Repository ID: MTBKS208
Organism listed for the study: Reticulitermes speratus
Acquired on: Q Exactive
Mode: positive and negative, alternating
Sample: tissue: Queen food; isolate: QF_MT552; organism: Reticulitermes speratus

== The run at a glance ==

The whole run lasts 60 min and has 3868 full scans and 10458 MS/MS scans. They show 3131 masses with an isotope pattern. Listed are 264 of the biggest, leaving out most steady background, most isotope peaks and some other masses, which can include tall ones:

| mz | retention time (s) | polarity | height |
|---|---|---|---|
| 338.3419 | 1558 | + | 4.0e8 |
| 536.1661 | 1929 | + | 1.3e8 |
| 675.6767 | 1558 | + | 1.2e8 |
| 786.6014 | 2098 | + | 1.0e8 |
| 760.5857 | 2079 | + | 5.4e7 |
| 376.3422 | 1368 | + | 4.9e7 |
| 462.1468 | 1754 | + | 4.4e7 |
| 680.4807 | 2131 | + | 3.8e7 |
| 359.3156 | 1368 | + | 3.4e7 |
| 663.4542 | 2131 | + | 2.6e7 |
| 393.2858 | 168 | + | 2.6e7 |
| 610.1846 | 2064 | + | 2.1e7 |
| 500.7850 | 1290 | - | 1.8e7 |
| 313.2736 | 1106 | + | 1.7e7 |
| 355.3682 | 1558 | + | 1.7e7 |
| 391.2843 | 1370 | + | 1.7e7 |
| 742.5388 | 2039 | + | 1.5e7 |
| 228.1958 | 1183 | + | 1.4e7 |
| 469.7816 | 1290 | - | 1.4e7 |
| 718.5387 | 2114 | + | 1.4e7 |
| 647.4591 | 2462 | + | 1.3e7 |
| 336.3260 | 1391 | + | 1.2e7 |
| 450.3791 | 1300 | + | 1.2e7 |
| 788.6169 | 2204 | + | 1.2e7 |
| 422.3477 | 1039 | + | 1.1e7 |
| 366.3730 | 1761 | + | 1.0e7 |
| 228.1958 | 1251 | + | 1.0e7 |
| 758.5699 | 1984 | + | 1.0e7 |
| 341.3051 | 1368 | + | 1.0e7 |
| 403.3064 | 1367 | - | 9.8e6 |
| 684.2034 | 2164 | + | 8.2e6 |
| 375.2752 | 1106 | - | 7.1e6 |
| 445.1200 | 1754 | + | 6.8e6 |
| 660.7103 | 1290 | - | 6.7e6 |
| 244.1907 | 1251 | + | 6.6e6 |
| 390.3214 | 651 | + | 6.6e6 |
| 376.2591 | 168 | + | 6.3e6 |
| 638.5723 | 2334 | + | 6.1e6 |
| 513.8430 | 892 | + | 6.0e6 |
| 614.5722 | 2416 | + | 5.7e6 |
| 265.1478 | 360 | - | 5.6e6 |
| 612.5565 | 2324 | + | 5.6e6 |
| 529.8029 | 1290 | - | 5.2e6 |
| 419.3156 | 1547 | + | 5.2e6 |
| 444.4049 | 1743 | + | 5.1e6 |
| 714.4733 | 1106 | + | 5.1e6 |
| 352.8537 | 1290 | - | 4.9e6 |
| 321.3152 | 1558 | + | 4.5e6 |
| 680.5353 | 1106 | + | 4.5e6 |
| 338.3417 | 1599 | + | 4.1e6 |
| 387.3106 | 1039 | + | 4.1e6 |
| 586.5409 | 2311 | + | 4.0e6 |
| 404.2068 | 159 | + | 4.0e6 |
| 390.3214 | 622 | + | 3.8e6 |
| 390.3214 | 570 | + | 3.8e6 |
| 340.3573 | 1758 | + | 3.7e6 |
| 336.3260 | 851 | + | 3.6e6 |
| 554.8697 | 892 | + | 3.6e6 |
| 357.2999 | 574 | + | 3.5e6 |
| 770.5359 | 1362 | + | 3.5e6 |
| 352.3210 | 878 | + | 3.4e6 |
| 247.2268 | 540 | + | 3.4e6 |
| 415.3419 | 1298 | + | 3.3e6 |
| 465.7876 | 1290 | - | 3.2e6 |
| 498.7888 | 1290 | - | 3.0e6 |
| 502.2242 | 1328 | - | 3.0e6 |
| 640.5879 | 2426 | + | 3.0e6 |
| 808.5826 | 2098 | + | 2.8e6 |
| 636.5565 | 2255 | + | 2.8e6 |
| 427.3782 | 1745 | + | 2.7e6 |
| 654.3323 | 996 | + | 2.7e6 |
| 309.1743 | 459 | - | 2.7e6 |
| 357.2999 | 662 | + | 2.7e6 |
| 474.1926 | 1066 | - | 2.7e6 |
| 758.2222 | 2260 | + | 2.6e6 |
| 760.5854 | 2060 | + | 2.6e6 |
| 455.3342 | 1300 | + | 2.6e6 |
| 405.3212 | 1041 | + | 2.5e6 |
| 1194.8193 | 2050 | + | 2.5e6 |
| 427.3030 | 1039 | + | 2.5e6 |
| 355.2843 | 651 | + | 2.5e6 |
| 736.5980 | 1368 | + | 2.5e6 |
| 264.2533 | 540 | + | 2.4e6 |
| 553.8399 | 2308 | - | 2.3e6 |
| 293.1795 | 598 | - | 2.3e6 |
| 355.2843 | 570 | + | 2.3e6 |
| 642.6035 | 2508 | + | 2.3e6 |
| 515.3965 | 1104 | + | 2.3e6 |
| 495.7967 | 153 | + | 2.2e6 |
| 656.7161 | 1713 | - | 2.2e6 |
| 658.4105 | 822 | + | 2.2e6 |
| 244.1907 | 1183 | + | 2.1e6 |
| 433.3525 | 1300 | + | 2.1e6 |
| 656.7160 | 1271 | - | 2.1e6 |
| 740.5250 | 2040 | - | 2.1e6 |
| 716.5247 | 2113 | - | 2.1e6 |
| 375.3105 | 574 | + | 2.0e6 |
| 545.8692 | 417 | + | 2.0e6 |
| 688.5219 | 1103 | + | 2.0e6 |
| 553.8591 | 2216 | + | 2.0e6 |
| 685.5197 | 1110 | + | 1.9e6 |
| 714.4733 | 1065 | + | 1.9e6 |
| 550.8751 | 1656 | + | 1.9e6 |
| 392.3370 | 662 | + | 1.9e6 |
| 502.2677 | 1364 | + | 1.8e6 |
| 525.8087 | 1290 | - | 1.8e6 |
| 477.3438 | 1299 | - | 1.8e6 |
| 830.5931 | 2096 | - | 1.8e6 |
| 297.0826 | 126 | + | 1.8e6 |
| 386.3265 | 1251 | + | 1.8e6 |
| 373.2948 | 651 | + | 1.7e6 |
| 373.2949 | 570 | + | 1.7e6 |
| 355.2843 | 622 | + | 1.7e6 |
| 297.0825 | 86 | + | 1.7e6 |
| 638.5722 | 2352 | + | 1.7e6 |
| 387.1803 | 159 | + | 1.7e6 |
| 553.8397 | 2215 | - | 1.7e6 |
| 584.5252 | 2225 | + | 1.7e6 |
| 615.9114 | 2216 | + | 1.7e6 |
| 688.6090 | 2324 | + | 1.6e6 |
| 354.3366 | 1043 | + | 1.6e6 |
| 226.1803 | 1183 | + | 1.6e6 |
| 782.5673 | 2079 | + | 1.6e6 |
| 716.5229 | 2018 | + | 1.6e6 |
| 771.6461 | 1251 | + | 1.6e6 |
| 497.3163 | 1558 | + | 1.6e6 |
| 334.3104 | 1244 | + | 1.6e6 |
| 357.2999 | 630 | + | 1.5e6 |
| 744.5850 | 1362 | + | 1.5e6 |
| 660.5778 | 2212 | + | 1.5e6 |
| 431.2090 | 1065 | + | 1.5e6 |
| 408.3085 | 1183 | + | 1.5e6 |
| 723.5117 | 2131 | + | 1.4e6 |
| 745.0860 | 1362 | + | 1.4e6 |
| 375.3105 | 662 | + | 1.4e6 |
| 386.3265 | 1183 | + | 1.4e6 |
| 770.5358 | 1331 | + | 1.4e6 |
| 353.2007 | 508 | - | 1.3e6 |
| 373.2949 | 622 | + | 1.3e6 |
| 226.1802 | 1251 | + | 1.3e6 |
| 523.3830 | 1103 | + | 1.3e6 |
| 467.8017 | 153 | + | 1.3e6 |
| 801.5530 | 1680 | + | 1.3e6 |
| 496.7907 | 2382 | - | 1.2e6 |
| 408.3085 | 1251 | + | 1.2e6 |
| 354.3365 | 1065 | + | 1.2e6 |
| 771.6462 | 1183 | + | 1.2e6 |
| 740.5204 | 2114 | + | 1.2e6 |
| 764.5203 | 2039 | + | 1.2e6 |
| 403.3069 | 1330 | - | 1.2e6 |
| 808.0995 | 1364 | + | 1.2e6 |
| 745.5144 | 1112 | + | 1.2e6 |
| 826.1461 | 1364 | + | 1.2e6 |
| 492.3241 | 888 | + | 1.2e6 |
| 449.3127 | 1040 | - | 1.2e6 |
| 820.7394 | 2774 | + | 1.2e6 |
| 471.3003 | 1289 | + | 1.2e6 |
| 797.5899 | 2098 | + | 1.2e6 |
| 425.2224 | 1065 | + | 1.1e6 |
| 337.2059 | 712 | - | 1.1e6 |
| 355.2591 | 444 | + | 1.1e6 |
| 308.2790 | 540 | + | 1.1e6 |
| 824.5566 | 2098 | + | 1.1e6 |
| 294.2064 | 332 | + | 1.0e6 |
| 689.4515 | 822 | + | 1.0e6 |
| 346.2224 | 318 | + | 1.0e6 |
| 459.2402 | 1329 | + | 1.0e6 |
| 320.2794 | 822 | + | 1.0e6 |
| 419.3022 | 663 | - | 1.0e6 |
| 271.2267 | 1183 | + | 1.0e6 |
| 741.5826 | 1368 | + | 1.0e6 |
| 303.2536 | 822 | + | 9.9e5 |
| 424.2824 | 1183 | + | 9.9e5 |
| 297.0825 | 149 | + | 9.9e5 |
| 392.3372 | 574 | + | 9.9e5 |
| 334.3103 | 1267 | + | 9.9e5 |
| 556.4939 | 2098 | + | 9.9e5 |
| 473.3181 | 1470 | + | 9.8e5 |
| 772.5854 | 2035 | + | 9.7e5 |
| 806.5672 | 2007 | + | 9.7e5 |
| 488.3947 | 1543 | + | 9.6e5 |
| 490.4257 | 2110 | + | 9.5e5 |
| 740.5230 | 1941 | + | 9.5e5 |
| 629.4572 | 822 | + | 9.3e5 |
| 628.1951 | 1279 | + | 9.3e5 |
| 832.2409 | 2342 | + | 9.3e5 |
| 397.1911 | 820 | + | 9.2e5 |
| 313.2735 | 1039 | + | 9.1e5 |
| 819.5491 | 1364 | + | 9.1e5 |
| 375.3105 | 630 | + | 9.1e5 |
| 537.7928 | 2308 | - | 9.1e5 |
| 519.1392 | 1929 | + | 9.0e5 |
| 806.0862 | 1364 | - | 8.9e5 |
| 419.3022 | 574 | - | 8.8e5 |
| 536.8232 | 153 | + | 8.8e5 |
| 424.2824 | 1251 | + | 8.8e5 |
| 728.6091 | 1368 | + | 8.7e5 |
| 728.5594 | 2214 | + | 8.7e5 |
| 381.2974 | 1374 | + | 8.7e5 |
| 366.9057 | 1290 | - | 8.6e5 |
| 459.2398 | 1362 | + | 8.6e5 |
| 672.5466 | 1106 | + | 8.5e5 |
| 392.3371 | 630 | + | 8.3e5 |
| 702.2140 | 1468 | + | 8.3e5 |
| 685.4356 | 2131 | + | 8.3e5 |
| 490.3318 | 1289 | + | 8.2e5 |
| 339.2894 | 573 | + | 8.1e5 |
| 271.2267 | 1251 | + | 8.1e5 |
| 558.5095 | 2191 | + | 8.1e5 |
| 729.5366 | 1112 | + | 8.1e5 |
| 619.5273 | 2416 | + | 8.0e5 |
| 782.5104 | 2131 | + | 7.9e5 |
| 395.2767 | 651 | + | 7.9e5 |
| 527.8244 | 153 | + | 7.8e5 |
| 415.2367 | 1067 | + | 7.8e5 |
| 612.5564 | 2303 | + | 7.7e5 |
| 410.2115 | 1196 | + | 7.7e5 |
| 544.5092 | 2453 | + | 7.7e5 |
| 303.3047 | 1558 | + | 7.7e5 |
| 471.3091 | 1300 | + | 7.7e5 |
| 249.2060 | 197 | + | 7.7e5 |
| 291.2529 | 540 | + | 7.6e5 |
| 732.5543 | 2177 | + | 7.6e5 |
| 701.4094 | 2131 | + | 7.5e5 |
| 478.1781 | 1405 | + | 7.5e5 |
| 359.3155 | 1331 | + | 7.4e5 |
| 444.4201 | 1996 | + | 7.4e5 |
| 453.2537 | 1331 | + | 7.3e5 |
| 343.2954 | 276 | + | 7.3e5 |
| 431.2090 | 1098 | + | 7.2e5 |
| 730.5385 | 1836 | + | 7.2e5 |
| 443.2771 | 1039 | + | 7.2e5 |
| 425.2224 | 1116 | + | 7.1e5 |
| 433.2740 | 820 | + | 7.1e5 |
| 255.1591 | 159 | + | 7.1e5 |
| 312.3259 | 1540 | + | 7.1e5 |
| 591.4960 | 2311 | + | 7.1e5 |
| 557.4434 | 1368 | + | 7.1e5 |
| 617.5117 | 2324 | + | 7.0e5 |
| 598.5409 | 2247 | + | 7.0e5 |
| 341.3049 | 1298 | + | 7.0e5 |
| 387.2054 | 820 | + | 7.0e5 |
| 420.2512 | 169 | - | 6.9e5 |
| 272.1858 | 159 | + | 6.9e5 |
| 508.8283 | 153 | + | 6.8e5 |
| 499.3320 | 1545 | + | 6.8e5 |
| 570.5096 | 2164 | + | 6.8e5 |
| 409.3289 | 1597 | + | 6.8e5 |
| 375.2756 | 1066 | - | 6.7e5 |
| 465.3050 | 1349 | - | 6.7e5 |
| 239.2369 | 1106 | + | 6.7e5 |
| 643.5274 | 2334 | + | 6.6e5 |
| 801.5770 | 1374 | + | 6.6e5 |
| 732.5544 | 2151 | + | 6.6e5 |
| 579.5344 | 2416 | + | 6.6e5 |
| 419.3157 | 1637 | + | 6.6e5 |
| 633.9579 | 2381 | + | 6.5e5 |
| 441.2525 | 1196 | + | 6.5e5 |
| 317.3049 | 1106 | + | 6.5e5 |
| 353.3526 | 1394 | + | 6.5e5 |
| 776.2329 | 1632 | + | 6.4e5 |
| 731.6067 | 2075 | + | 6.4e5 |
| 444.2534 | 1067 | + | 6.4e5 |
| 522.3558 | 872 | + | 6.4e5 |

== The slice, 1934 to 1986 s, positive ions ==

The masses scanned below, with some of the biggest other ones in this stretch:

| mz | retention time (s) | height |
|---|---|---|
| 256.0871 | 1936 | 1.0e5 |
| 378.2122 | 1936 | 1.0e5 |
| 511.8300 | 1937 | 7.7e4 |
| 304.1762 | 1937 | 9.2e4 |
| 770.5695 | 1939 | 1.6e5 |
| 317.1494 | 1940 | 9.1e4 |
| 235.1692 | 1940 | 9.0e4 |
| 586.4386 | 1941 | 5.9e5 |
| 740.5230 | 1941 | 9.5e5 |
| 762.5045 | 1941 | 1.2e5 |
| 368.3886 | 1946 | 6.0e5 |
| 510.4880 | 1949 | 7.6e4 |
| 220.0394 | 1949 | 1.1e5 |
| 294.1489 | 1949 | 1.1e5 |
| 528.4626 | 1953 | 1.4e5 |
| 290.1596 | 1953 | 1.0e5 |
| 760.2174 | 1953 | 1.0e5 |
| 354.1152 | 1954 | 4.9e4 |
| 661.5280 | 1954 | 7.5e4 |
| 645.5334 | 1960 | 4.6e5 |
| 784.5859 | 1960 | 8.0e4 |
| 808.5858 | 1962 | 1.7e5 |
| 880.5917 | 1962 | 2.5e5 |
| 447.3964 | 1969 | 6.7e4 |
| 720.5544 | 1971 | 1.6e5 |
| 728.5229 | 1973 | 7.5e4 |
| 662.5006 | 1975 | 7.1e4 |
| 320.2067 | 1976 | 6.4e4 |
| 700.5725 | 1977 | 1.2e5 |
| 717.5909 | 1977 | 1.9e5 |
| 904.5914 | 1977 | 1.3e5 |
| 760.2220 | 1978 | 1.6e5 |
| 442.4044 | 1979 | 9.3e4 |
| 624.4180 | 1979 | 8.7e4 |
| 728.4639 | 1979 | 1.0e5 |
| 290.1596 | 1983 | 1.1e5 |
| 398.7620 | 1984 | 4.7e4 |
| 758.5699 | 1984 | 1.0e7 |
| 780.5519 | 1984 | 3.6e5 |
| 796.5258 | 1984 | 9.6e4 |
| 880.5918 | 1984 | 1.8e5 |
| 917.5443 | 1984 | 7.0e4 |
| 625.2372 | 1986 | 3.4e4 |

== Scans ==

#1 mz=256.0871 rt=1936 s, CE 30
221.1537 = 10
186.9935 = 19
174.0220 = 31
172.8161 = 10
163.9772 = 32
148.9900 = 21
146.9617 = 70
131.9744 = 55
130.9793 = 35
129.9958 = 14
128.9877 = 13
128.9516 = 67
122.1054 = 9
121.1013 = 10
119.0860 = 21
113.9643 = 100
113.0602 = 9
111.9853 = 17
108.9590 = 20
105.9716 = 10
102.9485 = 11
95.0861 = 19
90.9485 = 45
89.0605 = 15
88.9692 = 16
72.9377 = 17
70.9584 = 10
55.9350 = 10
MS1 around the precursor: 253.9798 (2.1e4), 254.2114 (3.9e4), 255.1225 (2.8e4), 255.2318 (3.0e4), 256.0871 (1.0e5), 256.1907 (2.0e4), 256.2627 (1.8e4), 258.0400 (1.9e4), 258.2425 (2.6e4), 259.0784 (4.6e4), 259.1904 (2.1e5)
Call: Probably not a sample metabolite as such: iron adduct ion, FeC10H20N2O2+.

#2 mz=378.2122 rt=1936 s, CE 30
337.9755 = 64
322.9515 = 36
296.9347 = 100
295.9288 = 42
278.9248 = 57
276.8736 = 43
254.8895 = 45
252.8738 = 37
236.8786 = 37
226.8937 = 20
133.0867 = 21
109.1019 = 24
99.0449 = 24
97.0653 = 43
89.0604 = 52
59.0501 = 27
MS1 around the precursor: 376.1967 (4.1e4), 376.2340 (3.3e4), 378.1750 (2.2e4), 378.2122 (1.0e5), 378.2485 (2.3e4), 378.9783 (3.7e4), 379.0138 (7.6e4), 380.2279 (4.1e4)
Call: Best ion formula, uncertain: C17H32NO8+. This spectrum alone may not be enough to confirm it. Some main peaks are unassigned, so the spectrum may be mixed.

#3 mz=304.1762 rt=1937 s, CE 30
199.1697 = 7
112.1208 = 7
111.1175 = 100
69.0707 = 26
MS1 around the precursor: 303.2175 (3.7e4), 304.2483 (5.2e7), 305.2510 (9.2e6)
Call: Formula candidates: C14H26NO6+, score 0.30. The spectrum may be mixed.

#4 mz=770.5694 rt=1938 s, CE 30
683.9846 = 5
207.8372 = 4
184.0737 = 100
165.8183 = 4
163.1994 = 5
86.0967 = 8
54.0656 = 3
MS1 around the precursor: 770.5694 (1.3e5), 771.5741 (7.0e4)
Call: Ion formula C43H81NO8P+; adduct and structure open. Class: Glycerophospholipids.
Peaks: 86.0967 = C5H12N+ | 184.0737 = C5H15NO4P+

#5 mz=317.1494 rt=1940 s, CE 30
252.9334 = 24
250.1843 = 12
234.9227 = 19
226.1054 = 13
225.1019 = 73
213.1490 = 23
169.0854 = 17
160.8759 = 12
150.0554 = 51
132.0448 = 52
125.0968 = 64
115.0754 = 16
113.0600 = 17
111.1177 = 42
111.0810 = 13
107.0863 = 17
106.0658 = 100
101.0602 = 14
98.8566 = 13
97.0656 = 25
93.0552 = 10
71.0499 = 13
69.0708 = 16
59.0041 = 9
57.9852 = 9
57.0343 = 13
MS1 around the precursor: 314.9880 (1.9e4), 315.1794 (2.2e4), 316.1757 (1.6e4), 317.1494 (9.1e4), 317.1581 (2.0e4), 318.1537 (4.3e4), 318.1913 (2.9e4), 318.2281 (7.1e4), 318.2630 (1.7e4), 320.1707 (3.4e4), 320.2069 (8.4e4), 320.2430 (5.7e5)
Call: Not annotated.

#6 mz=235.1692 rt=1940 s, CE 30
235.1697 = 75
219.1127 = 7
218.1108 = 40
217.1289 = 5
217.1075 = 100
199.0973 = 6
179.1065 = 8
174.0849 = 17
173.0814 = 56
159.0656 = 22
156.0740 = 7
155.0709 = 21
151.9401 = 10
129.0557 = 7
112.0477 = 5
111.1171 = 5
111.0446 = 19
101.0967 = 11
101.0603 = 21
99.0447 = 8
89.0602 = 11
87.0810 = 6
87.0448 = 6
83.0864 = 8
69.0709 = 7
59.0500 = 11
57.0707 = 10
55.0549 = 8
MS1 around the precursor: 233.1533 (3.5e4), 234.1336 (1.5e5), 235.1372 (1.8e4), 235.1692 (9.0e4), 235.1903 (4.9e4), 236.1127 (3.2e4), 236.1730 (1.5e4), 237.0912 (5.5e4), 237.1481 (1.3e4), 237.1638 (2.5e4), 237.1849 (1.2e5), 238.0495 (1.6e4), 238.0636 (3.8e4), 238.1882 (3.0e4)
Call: Best ion formula, uncertain: C15H23O2+. This spectrum alone may not be enough to confirm it. Some main peaks are unassigned, so the spectrum may be mixed.

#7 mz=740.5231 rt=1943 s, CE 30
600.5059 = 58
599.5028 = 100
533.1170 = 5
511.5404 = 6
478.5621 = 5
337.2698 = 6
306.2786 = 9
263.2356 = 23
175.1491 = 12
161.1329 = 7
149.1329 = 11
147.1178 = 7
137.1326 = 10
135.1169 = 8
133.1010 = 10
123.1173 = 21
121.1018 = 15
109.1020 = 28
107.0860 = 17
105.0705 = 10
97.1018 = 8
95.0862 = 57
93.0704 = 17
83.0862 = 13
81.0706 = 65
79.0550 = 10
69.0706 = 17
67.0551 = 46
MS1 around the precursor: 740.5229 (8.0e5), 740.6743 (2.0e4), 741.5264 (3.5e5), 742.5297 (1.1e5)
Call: [M+H]+ of PE 36:4, C41H74NO8P (rule-based lipid annotation).
Peaks: 67.0551 = C5H7+ | 69.0706 = C5H9+ | 79.0550 = C6H7+ | 81.0706 = C6H9+ | 83.0862 = C6H11+ | 93.0704 = C7H9+ | 95.0862 = C7H11+ | 97.1018 = C7H13+ | 105.0705 = C8H9+ | 107.0860 = C8H11+ | 109.1020 = C8H13+ | 121.1018 = C9H13+ | 123.1173 = C9H15+ | 133.1010 = C10H13+ | 135.1169 = C10H15+ | 137.1326 = C10H17+ | 147.1178 = C11H15+ | 149.1329 = C11H17+ | 161.1329 = C12H17+ | 175.1491 = C13H19+

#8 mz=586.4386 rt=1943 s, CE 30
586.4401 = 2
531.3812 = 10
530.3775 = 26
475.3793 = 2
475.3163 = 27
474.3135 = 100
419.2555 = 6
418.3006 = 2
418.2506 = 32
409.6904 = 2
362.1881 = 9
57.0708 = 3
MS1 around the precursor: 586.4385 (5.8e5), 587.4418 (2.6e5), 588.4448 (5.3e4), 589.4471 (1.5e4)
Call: Likely formula C36H60NO3P ([M+H]+, ion C36H61NO3P+).
Peaks: 362.1881 = C20H29NO3P+ | 418.2506 = C24H37NO3P+ | 474.3135 = C28H45NO3P+ | 530.3775 = C32H53NO3P+ | 586.4401 = C36H61NO3P+ precursor
Possible structures for C36H60NO3P [M+H]+ (probability): CCCCN(CCCC)P(=O)(Oc1ccc(C(C)(C)C)cc1C(C)(C)C)Oc1ccc(C(C)(C)C)cc1C(C)(C)C (in silico) 11% | CC(C)(C)c1cc(C(C)(C)C)c(OP(N)(=O)Oc2c(C(C)(C)C)cc(C(C)(C)C)cc2C(C)(C)C)c(C(C)(C)C)c1 (in silico) 3% | none of these 86%

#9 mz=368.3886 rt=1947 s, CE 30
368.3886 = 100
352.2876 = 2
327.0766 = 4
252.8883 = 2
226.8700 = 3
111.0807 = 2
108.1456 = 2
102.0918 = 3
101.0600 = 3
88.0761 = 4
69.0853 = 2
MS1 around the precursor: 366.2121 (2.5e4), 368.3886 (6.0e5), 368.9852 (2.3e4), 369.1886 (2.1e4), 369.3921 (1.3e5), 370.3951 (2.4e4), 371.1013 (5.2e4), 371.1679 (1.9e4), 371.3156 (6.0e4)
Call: Best ion formula, uncertain: C24H50NO+.

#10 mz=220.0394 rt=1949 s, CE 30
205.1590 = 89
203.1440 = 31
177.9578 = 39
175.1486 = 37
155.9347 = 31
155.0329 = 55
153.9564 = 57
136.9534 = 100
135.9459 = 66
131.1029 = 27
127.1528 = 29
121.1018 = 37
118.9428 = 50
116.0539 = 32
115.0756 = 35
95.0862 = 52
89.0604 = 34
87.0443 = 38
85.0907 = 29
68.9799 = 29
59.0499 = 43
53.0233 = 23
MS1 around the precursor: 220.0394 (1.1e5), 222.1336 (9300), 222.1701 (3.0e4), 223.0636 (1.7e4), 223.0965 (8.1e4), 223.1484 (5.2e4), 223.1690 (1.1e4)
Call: No annotation.

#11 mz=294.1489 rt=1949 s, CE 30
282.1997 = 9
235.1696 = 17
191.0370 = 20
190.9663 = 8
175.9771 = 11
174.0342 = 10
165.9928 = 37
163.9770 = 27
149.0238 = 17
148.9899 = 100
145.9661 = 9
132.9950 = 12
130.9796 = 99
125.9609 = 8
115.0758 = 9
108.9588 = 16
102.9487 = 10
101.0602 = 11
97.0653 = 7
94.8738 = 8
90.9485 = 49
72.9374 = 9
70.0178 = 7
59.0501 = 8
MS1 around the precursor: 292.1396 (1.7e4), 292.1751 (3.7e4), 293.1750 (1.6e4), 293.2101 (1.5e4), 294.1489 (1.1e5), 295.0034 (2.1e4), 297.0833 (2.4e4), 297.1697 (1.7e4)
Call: Probably not a sample metabolite as such: iron adduct ion, FeC12H30O4+.

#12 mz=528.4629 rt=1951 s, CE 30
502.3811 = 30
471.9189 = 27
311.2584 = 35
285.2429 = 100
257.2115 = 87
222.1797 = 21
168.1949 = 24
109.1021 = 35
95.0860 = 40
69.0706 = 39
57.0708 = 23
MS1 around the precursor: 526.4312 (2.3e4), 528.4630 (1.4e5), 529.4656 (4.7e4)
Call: Likely formula C31H58O5 ([M+NH4]+, ion C31H62NO5+).
Peaks: 57.0708 = C4H9+ | 69.0706 = C5H9+ | 95.0860 = C7H11+ | 109.1021 = C8H13+ | 257.2115 = C15H29O3+ | 285.2429 = C17H33O3+ | 311.2584 = C19H35O3+

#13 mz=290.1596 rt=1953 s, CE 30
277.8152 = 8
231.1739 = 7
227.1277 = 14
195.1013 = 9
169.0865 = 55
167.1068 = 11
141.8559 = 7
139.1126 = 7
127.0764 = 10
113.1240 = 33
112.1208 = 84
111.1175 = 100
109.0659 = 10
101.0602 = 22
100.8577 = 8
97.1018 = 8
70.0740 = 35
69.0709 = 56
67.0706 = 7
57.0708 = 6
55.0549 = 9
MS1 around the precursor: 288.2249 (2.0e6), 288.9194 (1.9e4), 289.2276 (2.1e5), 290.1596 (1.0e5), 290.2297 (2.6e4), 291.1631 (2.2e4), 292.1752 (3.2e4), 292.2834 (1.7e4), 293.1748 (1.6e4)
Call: Best ion formula, uncertain: C13H24NO6+.
Peaks: 55.0549 = C4H7+ | 57.0708 = C4H9+ | 69.0709 = C5H9+ | 97.1018 = C7H13+ | 101.0602 = C5H9O2+ | 109.0659 = C7H9O+ | 111.1175 = C8H15+ | 127.0764 = C7H11O2+ | 139.1126 = C9H15O+ | 167.1068 = C10H15O2+ | 169.0865 = C9H13O3+ | 195.1013 = C11H15O3+ | 227.1277 = C12H19O4+

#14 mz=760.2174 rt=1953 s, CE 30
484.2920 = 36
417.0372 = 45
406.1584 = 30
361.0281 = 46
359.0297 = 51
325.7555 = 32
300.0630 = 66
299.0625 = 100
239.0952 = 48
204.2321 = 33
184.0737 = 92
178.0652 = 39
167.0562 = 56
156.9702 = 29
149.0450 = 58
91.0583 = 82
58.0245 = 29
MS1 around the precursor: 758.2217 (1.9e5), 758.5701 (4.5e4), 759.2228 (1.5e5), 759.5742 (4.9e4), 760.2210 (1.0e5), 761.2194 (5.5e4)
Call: Reads as siloxane background ion.

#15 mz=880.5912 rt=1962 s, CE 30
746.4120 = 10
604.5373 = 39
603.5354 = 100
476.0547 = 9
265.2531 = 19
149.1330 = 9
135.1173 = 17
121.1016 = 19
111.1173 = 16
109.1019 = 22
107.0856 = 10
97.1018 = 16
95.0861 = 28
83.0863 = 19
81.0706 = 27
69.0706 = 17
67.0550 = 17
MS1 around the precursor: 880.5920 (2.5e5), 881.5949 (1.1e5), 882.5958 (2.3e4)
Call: PI 36:2, C45H83O13P, [M+NH4]+; phosphatidylinositol by its class-specific fragments.
Peaks: 67.0550 = C5H7+ | 69.0706 = C5H9+ | 81.0706 = C6H9+ | 83.0863 = C6H11+ | 95.0861 = C7H11+ | 97.1018 = C7H13+ | 107.0856 = C8H11+ | 109.1019 = C8H13+ | 111.1173 = C8H15+ | 121.1016 = C9H13+ | 135.1173 = C10H15+ | 149.1330 = C11H17+ | 265.2531 = C18H33O+ | 603.5354 = C39H71O4+

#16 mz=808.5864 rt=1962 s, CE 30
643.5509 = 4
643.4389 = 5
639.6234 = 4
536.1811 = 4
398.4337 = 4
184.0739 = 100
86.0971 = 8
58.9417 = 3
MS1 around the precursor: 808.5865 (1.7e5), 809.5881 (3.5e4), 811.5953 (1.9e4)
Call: PC 38:5, C46H82NO8P, [M+H]+; phosphatidylcholine by its class-specific fragments.
Peaks: 86.0971 = C5H12N+ | 184.0739 = C5H15NO4P+

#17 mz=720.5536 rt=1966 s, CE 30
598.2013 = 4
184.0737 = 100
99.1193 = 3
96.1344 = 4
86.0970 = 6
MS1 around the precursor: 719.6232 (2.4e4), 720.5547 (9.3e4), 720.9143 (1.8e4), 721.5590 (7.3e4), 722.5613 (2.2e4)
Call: phosphatidylcholine; PC 31:0; C39H78NO8P; [M+H]+.
Peaks: 86.0970 = C5H12N+ | 184.0737 = C5H15NO4P+

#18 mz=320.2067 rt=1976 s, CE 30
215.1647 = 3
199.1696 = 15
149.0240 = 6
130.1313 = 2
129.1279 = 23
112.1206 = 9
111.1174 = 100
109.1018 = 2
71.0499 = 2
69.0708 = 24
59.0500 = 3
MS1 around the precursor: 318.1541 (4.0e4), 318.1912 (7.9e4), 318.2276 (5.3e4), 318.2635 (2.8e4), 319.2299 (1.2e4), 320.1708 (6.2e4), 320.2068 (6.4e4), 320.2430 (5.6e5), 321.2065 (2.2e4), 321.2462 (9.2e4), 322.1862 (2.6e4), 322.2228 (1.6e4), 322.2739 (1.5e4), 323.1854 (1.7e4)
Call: Likely formula C15H26O6 ([M+NH4]+, ion C15H30NO6+). The spectrum may be mixed.
Peaks: 69.0708 = C5H9+ | 111.1174 = C8H15+ | 129.1279 = C8H17O+ | 149.0240 = C8H5O3+ | 199.1696 = C12H23O2+

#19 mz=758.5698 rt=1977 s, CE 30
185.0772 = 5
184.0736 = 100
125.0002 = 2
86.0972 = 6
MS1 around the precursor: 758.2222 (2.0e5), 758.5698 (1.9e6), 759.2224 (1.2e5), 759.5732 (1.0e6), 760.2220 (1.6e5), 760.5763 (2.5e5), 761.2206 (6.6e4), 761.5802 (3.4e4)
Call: PC 34:2, C42H80NO8P, [M+H]+; phosphatidylcholine by its class-specific fragments.
Peaks: 86.0972 = C5H12N+ | 184.0736 = C5H15NO4P+

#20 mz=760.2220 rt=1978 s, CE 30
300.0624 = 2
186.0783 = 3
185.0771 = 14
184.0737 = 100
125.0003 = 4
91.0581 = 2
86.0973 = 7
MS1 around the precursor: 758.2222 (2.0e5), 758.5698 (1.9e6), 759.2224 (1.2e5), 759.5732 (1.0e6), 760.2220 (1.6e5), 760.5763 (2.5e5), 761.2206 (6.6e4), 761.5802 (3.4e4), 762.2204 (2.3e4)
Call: Reads as siloxane background ion. This scan alone may not settle the call. The spectrum may be mixed.

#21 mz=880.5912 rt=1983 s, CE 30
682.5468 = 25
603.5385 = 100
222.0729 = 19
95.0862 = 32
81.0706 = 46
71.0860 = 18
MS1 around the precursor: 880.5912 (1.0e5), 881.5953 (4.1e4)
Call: Best ion formula, uncertain: C45H87NO13P+.
Peaks: 71.0860 = C5H11+ | 81.0706 = C6H9+ | 95.0862 = C7H11+

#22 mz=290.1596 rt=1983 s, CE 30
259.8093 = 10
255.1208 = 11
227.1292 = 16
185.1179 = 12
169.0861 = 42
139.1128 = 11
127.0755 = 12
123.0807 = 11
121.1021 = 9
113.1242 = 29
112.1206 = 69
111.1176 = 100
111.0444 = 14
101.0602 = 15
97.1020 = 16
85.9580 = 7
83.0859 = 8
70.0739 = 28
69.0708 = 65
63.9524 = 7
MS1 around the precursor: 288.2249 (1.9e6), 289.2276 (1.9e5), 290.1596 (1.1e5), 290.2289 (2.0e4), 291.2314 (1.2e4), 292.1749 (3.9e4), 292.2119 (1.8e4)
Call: Best ion formula, uncertain: C13H24NO6+.
Peaks: 69.0708 = C5H9+ | 83.0859 = C6H11+ | 97.1020 = C7H13+ | 101.0602 = C5H9O2+ | 111.0444 = C6H7O2+ | 111.1176 = C8H15+ | 121.1021 = C9H13+ | 123.0807 = C8H11O+ | 127.0755 = C7H11O2+ | 139.1128 = C9H15O+ | 169.0861 = C9H13O3+ | 185.1179 = C10H17O3+ | 227.1292 = C12H19O4+

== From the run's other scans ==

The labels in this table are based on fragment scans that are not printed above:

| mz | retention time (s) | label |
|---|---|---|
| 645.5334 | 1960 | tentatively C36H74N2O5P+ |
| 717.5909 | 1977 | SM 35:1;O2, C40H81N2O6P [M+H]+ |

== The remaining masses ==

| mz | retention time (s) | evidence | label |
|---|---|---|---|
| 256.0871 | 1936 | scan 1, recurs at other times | probably an iron adduct ion (perhaps background, or a peak's tail) |
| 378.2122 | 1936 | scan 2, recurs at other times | tentatively C17H32NO8+ (the spectrum may be mixed) (perhaps background, or a peak's tail) |
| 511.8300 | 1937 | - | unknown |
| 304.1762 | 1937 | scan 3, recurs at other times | unknown (perhaps background, or a peak's tail) |
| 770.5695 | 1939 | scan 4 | C43H81NO8P+ |
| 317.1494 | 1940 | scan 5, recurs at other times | unknown (perhaps background, or a peak's tail) |
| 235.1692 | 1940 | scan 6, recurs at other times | tentatively C15H23O2+ (the spectrum may be mixed) (perhaps background, or a peak's tail) |
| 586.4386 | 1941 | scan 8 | probably C36H60NO3P [M+H]+ |
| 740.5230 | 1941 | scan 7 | PE 36:4, C41H74NO8P [M+H]+ |
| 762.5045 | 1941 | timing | probably [M+Na]+ of the molecule that gives 740.5230 (PE 36:4) |
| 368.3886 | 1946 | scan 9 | tentatively C24H50NO+ |
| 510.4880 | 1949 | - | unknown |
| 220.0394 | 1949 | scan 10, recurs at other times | unknown (perhaps background, or a peak's tail) |
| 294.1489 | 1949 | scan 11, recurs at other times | probably an iron adduct ion (perhaps background, or a peak's tail) |
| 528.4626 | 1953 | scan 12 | probably C31H58O5 [M+NH4]+ |
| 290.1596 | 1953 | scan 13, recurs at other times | tentatively C13H24NO6+ (perhaps background, or a peak's tail) |
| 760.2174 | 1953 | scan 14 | probably a siloxane background ion |
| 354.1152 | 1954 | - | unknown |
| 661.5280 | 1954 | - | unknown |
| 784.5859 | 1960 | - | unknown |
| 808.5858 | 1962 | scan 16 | PC 38:5, C46H82NO8P [M+H]+ |
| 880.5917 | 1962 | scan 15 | PI 36:2, C45H83O13P [M+NH4]+ |
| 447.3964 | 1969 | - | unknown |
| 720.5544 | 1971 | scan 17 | PC 31:0, C39H78NO8P [M+H]+ |
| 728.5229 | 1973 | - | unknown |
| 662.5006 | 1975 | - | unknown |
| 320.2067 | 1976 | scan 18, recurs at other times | probably C15H26O6 [M+NH4]+ (the spectrum may be mixed) (perhaps background, or a peak's tail) |
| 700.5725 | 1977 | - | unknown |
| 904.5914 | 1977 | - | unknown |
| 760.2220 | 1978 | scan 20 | probably a siloxane background ion |
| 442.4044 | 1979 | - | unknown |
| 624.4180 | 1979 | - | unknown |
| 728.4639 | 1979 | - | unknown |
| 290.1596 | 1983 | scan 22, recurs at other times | tentatively C13H24NO6+ (perhaps background, or a peak's tail) |
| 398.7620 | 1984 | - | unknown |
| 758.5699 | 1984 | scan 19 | PC 34:2, C42H80NO8P [M+H]+ |
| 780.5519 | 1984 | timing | probably [M+Na]+ of the molecule that gives 758.5699 (PC 34:2) |
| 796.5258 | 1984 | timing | probably [M+K]+ of the molecule that gives 758.5699 (PC 34:2) |
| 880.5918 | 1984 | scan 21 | tentatively C45H87NO13P+ |
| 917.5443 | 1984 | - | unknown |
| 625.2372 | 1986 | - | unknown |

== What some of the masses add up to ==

- At 1941 s, 2 masses probably come from one molecule, PE 36:4 (C41H74NO8P): 740.5230 [M+H]+ and 762.5045 [M+Na]+.
- At 1984 s, 3 masses probably come from one molecule, PC 34:2 (C42H80NO8P): 758.5699 [M+H]+, 780.5519 [M+Na]+ and 796.5258 [M+K]+.